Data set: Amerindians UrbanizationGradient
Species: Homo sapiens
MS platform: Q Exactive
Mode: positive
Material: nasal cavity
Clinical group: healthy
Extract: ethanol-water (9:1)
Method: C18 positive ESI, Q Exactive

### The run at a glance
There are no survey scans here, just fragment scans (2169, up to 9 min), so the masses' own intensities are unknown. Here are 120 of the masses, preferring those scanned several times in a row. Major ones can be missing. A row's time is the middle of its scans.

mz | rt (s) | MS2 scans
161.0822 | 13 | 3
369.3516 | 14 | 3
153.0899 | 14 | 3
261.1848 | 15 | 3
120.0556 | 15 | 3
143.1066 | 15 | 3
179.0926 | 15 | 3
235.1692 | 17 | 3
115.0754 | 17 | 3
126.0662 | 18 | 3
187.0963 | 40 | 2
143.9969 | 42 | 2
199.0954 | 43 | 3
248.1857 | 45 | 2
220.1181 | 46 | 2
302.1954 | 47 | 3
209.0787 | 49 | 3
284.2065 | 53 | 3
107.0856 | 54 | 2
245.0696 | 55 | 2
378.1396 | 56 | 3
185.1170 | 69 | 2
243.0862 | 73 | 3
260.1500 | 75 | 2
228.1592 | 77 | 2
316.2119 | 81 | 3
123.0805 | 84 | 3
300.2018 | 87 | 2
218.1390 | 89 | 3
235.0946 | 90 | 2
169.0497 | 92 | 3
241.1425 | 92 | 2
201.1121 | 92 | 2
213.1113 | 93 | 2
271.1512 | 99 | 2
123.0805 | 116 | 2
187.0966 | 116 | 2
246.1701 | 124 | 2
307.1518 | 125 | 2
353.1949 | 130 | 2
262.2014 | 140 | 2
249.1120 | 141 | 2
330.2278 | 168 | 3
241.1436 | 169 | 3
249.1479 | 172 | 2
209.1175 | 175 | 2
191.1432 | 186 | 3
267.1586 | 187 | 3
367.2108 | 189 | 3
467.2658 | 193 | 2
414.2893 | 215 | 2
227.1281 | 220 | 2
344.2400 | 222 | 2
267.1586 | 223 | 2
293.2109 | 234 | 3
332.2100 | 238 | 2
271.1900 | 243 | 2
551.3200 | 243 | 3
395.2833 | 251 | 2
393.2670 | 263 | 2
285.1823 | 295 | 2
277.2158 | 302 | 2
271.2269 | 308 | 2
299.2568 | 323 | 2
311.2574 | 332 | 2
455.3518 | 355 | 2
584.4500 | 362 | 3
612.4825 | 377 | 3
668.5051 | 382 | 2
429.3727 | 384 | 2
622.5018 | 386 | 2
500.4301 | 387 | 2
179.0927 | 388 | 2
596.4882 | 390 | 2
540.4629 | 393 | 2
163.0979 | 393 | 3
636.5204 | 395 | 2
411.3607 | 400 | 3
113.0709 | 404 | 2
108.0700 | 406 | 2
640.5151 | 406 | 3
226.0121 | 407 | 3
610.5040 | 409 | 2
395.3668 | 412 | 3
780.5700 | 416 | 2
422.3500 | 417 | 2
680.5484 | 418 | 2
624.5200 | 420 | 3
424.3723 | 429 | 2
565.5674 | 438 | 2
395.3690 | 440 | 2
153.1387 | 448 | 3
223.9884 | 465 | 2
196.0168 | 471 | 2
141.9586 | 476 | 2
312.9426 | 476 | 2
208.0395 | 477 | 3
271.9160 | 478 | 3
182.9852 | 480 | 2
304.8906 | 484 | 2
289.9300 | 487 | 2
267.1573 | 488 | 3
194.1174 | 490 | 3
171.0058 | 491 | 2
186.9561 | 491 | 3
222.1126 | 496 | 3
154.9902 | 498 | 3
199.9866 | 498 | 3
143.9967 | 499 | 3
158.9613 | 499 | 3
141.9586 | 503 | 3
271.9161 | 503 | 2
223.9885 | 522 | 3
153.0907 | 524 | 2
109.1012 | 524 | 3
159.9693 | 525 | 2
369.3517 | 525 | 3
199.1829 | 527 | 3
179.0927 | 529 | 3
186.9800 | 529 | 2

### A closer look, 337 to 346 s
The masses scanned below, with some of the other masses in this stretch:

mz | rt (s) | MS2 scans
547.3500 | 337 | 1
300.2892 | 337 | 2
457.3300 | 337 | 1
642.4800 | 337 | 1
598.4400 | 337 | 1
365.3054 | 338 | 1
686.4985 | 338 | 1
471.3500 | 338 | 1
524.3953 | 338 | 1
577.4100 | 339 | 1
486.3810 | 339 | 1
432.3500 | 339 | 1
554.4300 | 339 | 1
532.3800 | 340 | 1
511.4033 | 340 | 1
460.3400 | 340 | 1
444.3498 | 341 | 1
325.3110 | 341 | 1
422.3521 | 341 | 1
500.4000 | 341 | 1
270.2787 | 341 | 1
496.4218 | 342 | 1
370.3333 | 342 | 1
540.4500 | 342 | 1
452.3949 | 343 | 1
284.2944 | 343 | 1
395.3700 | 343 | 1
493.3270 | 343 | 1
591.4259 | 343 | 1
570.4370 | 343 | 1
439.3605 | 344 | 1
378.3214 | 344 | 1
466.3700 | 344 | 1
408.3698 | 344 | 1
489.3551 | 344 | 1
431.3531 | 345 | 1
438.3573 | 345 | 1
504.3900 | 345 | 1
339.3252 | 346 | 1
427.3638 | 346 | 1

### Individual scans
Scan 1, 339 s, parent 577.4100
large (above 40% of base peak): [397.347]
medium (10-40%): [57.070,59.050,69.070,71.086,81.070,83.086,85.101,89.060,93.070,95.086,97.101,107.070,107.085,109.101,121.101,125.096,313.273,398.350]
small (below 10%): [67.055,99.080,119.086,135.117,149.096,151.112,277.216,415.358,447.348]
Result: Fragment formulas: 397.347 C28H45O+, 81.070 C6H9+. Ion C34H57O7+, likely [M+H]+ of C34H56O7; structure open. Confidence 0.80. Class: Steroids and steroid derivatives.

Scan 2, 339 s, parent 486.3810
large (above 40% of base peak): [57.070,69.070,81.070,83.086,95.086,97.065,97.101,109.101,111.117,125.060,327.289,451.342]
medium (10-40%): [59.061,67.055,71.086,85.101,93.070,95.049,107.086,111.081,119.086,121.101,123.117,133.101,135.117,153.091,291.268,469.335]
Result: Best ion formula, uncertain: C27H52NO6+. Confidence 0.59.

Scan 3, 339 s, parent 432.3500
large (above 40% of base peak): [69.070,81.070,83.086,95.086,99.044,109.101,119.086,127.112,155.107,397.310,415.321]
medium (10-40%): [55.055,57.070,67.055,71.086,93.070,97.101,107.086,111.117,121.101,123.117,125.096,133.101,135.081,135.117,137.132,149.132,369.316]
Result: Formula candidates: C24H50NO3S+ 0.55; C27H46NO3+ 0.45. If C24H50NO3S+: fragment formulas: 155.107 C9H15O2+, 127.112 C8H15O+, 95.086 C7H11+, 83.086 C6H11+.

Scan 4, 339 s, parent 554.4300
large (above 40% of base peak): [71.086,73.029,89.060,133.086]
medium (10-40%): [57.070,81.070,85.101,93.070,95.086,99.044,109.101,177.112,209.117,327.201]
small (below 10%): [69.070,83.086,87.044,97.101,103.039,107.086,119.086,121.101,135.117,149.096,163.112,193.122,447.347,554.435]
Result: Ion C28H60NO9+, likely [M+NH4]+ of C28H56O9; structure open. A better scan would help confirm this. Confidence 0.76.
Chance of each structure for C28H56O9 [M+NH4]+:
- CCCCCCCCCCCCCC(=O)OCCOCCOCCOCCOCCOCCOCCO (18%)
- not listed (82%)

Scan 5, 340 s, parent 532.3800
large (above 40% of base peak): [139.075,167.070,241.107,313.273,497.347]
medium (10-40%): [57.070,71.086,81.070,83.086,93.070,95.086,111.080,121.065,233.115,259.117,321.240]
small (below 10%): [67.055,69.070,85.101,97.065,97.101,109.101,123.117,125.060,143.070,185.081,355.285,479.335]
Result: Assigned product ions: 497.347 C28H49O7+, 313.273 C19H37O3+, 241.107 C12H17O5+, 167.070 C9H11O3+, 139.075 C8H11O2+, 57.070 C4H9+. Best ion formula, uncertain: C28H54NO8+.

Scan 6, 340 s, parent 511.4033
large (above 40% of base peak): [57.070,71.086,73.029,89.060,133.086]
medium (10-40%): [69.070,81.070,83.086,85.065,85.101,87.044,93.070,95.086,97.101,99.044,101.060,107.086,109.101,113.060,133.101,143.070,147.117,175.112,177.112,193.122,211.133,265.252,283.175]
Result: Formula candidates: C30H55O6+ 0.17. Fragments with one fitting formula: 89.060 C4H9O2+, 85.101 C6H13+, 73.029 C3H5O2+, 71.086 C5H11+, 57.070 C4H9+. Commonly read as 89.060 (polyethylene glycol unit), though other structures fit.

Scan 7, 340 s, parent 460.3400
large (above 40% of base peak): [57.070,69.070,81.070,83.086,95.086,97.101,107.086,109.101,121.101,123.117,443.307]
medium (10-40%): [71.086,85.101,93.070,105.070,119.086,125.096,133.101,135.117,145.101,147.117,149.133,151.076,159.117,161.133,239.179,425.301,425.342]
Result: Best ion formula, uncertain: C26H47NNaO4+. Another ion of the same compound would help confirm this. Confidence 0.78.

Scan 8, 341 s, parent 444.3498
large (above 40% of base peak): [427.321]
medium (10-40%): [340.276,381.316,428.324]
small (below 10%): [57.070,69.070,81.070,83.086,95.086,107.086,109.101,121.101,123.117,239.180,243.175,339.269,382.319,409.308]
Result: Formula candidates: C28H46NO3+ 0.55. Fragments with one fitting formula: 109.101 C8H13+, 95.086 C7H11+, 81.070 C6H9+.

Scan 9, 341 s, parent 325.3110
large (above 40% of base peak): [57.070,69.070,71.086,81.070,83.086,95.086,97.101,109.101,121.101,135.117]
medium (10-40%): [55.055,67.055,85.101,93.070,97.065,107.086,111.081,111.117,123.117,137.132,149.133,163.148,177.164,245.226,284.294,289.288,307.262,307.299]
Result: Likely the lipid FA 21:1 (C21H40O2, [M+H]+). Confidence 0.81.

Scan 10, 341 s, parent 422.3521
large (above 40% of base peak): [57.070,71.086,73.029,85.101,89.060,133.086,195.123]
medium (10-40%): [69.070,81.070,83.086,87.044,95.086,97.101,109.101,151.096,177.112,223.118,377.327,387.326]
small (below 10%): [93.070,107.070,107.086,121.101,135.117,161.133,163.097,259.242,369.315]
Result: Fragments with one fitting formula: 89.060 C4H9O2+, 85.101 C6H13+, 73.029 C3H5O2+, 71.086 C5H11+, 57.070 C4H9+. Commonly read as 89.060 (polyethylene glycol unit), though other structures fit.

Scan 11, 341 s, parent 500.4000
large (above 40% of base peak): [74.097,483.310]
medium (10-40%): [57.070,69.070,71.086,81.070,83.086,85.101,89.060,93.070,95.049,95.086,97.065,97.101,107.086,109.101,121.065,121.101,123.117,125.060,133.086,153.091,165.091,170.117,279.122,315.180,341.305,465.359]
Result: Fragments with one fitting formula: 97.101 C7H13+, 95.086 C7H11+, 89.060 C4H9O2+, 81.070 C6H9+, 74.097 C4H12N+. Commonly read as 89.060 (polyethylene glycol unit), though other structures fit.

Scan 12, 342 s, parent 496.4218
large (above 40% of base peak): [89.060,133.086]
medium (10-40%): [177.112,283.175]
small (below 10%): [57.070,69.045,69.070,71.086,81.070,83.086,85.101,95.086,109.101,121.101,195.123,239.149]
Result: Assigned product ions: 283.175 C12H27O7+, 95.086 C7H11+, 71.086 C5H11+, 57.070 C4H9+. Ion C26H58NO7+, likely [M+NH4]+ of C26H54O7; structure open. Confidence 0.88.

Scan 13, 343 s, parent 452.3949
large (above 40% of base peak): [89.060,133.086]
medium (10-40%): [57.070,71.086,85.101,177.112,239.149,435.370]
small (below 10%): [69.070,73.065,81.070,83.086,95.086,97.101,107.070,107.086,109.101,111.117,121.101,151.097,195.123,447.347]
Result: [M+NH4]+ of C24H50O6; a weak lead is CCCCCCCCCCCCCCOCCOCCOCCOCCOCCO or something close to it. Confidence 0.54. Class: Organooxygen compounds.

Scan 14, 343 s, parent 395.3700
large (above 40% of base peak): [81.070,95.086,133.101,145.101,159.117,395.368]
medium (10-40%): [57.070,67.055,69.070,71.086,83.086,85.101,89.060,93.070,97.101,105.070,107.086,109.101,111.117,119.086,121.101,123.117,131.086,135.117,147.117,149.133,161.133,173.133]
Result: Ion C29H47+, likely [M+H-2H2O]+ of C29H50O2; structure open. Confidence 0.86. Class: Steroids and steroid derivatives.

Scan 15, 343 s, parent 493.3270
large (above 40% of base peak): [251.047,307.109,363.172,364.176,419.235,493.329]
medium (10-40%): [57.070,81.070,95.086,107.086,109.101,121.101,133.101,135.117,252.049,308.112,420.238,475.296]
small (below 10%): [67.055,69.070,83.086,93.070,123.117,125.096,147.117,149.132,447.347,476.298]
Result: Peaks explained: 135.117 C10H15+, 109.101 C8H13+, 107.086 C8H11+, 95.086 C7H11+, 81.070 C6H9+, 57.070 C4H9+. Best ion formula, uncertain: C30H46NaO4+. Much of the strong signal is not assigned to this ion.

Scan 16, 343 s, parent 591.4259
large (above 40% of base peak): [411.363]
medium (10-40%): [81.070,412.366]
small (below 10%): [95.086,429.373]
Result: Fragment formulas: 429.373 C29H49O2+, 411.363 C29H47O+, 81.070 C6H9+. [M+H]+ of C35H58O7; a weak lead is CCC(CCC(C)C1CCC2C3C(=O)C=C4CC(OC5OC(CO)C(O)C(O)C5O)CCC4(C)C3CCC12C)C(C)C or something close to it. Confidence 0.67. Class: Steroids and steroid derivatives.

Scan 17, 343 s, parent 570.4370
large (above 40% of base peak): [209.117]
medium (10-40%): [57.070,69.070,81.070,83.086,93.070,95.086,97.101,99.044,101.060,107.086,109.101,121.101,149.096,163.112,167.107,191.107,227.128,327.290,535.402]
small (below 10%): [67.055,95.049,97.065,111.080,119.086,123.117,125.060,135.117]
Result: Best ion formula, uncertain: C32H60NO7+. Another ion of the same compound would help confirm this. Confidence 0.68.

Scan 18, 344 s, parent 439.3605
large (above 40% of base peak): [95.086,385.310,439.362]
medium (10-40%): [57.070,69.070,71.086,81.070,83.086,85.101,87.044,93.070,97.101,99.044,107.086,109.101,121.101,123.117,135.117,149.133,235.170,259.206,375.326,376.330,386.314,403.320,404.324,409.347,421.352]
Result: Formula candidates: C30H47O2+ 0.41. Precursor loses H2O to 421.352, H2O + NH3 to 404.324. Fragments with one fitting formula: 109.101 C8H13+, 95.086 C7H11+, 83.086 C6H11+, 81.070 C6H9+, 69.070 C5H9+.

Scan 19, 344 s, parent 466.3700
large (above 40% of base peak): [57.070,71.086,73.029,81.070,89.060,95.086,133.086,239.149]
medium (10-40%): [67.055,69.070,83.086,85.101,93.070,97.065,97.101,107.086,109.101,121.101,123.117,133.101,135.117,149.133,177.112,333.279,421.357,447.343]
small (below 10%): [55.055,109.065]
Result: Fragments with one fitting formula: 89.060 C4H9O2+, 81.070 C6H9+, 73.029 C3H5O2+, 71.086 C5H11+, 57.070 C4H9+. Commonly read as 89.060 (polyethylene glycol unit), though other structures fit.

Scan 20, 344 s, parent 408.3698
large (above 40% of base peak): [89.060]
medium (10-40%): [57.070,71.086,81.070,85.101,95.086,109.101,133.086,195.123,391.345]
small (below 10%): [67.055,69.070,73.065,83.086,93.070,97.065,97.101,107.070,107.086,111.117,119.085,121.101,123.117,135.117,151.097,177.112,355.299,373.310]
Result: Assigned product ions: 195.123 C8H19O5+, 71.086 C5H11+, 57.070 C4H9+. [M+NH4]+ of C22H46O5; a weak lead is 2-[2-[2-(2-tetradecoxyethoxy)ethoxy]ethoxy]ethanol, CCCCCCCCCCCCCCOCCOCCOCCOCCO or something close to it. Confidence 0.66. Class: Organooxygen compounds.

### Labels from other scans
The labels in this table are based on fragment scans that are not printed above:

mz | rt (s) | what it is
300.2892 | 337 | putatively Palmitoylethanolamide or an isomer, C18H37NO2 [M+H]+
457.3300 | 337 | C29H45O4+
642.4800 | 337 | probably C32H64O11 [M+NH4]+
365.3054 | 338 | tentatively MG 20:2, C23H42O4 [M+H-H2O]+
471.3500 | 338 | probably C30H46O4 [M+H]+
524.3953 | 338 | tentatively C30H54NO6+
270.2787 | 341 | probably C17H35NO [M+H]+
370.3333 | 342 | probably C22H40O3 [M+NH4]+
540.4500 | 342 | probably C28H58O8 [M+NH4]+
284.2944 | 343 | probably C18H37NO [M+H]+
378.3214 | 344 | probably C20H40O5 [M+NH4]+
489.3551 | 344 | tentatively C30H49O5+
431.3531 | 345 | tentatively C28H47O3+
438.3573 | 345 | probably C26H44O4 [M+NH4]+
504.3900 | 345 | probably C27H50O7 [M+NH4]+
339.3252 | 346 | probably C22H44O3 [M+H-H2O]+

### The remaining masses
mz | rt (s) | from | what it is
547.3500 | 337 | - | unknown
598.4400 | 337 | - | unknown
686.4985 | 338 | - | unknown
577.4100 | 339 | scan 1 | probably C34H56O7 [M+H]+
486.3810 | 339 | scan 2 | tentatively C27H52NO6+
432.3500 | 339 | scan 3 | unknown
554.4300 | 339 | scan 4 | probably C28H56O9 [M+NH4]+
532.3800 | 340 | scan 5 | tentatively C28H54NO8+
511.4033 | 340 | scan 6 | unknown
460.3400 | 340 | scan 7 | tentatively C26H47NNaO4+
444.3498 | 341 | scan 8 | unknown
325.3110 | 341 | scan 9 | likely FA 21:1, C21H40O2 [M+H]+
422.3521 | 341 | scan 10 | unknown
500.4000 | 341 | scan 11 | unknown
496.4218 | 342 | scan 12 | probably C26H54O7 [M+NH4]+
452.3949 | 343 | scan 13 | tentatively CCCCCCCCCCCCCCOCCOCCOCCOCCOCCO or an isomer, C24H50O6 [M+NH4]+, usually a lab contaminant
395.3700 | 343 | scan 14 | probably C29H50O2 [M+H-2H2O]+
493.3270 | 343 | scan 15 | tentatively C30H46NaO4+ (the spectrum may be mixed)
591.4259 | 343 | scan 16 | tentatively CCC(CCC(C)C1CCC2C3C(=O)C=C4CC(OC5OC(CO)C(O)C(O)C5O)CCC4(C)C3CCC12C)C(C)C or an isomer, C35H58O7 [M+H]+
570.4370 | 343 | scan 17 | tentatively C32H60NO7+
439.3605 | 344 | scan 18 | unknown
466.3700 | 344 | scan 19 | unknown
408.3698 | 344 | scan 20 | tentatively 2-[2-[2-(2-tetradecoxyethoxy)ethoxy]ethoxy]ethanol or an isomer, C22H46O5 [M+NH4]+, usually a lab contaminant
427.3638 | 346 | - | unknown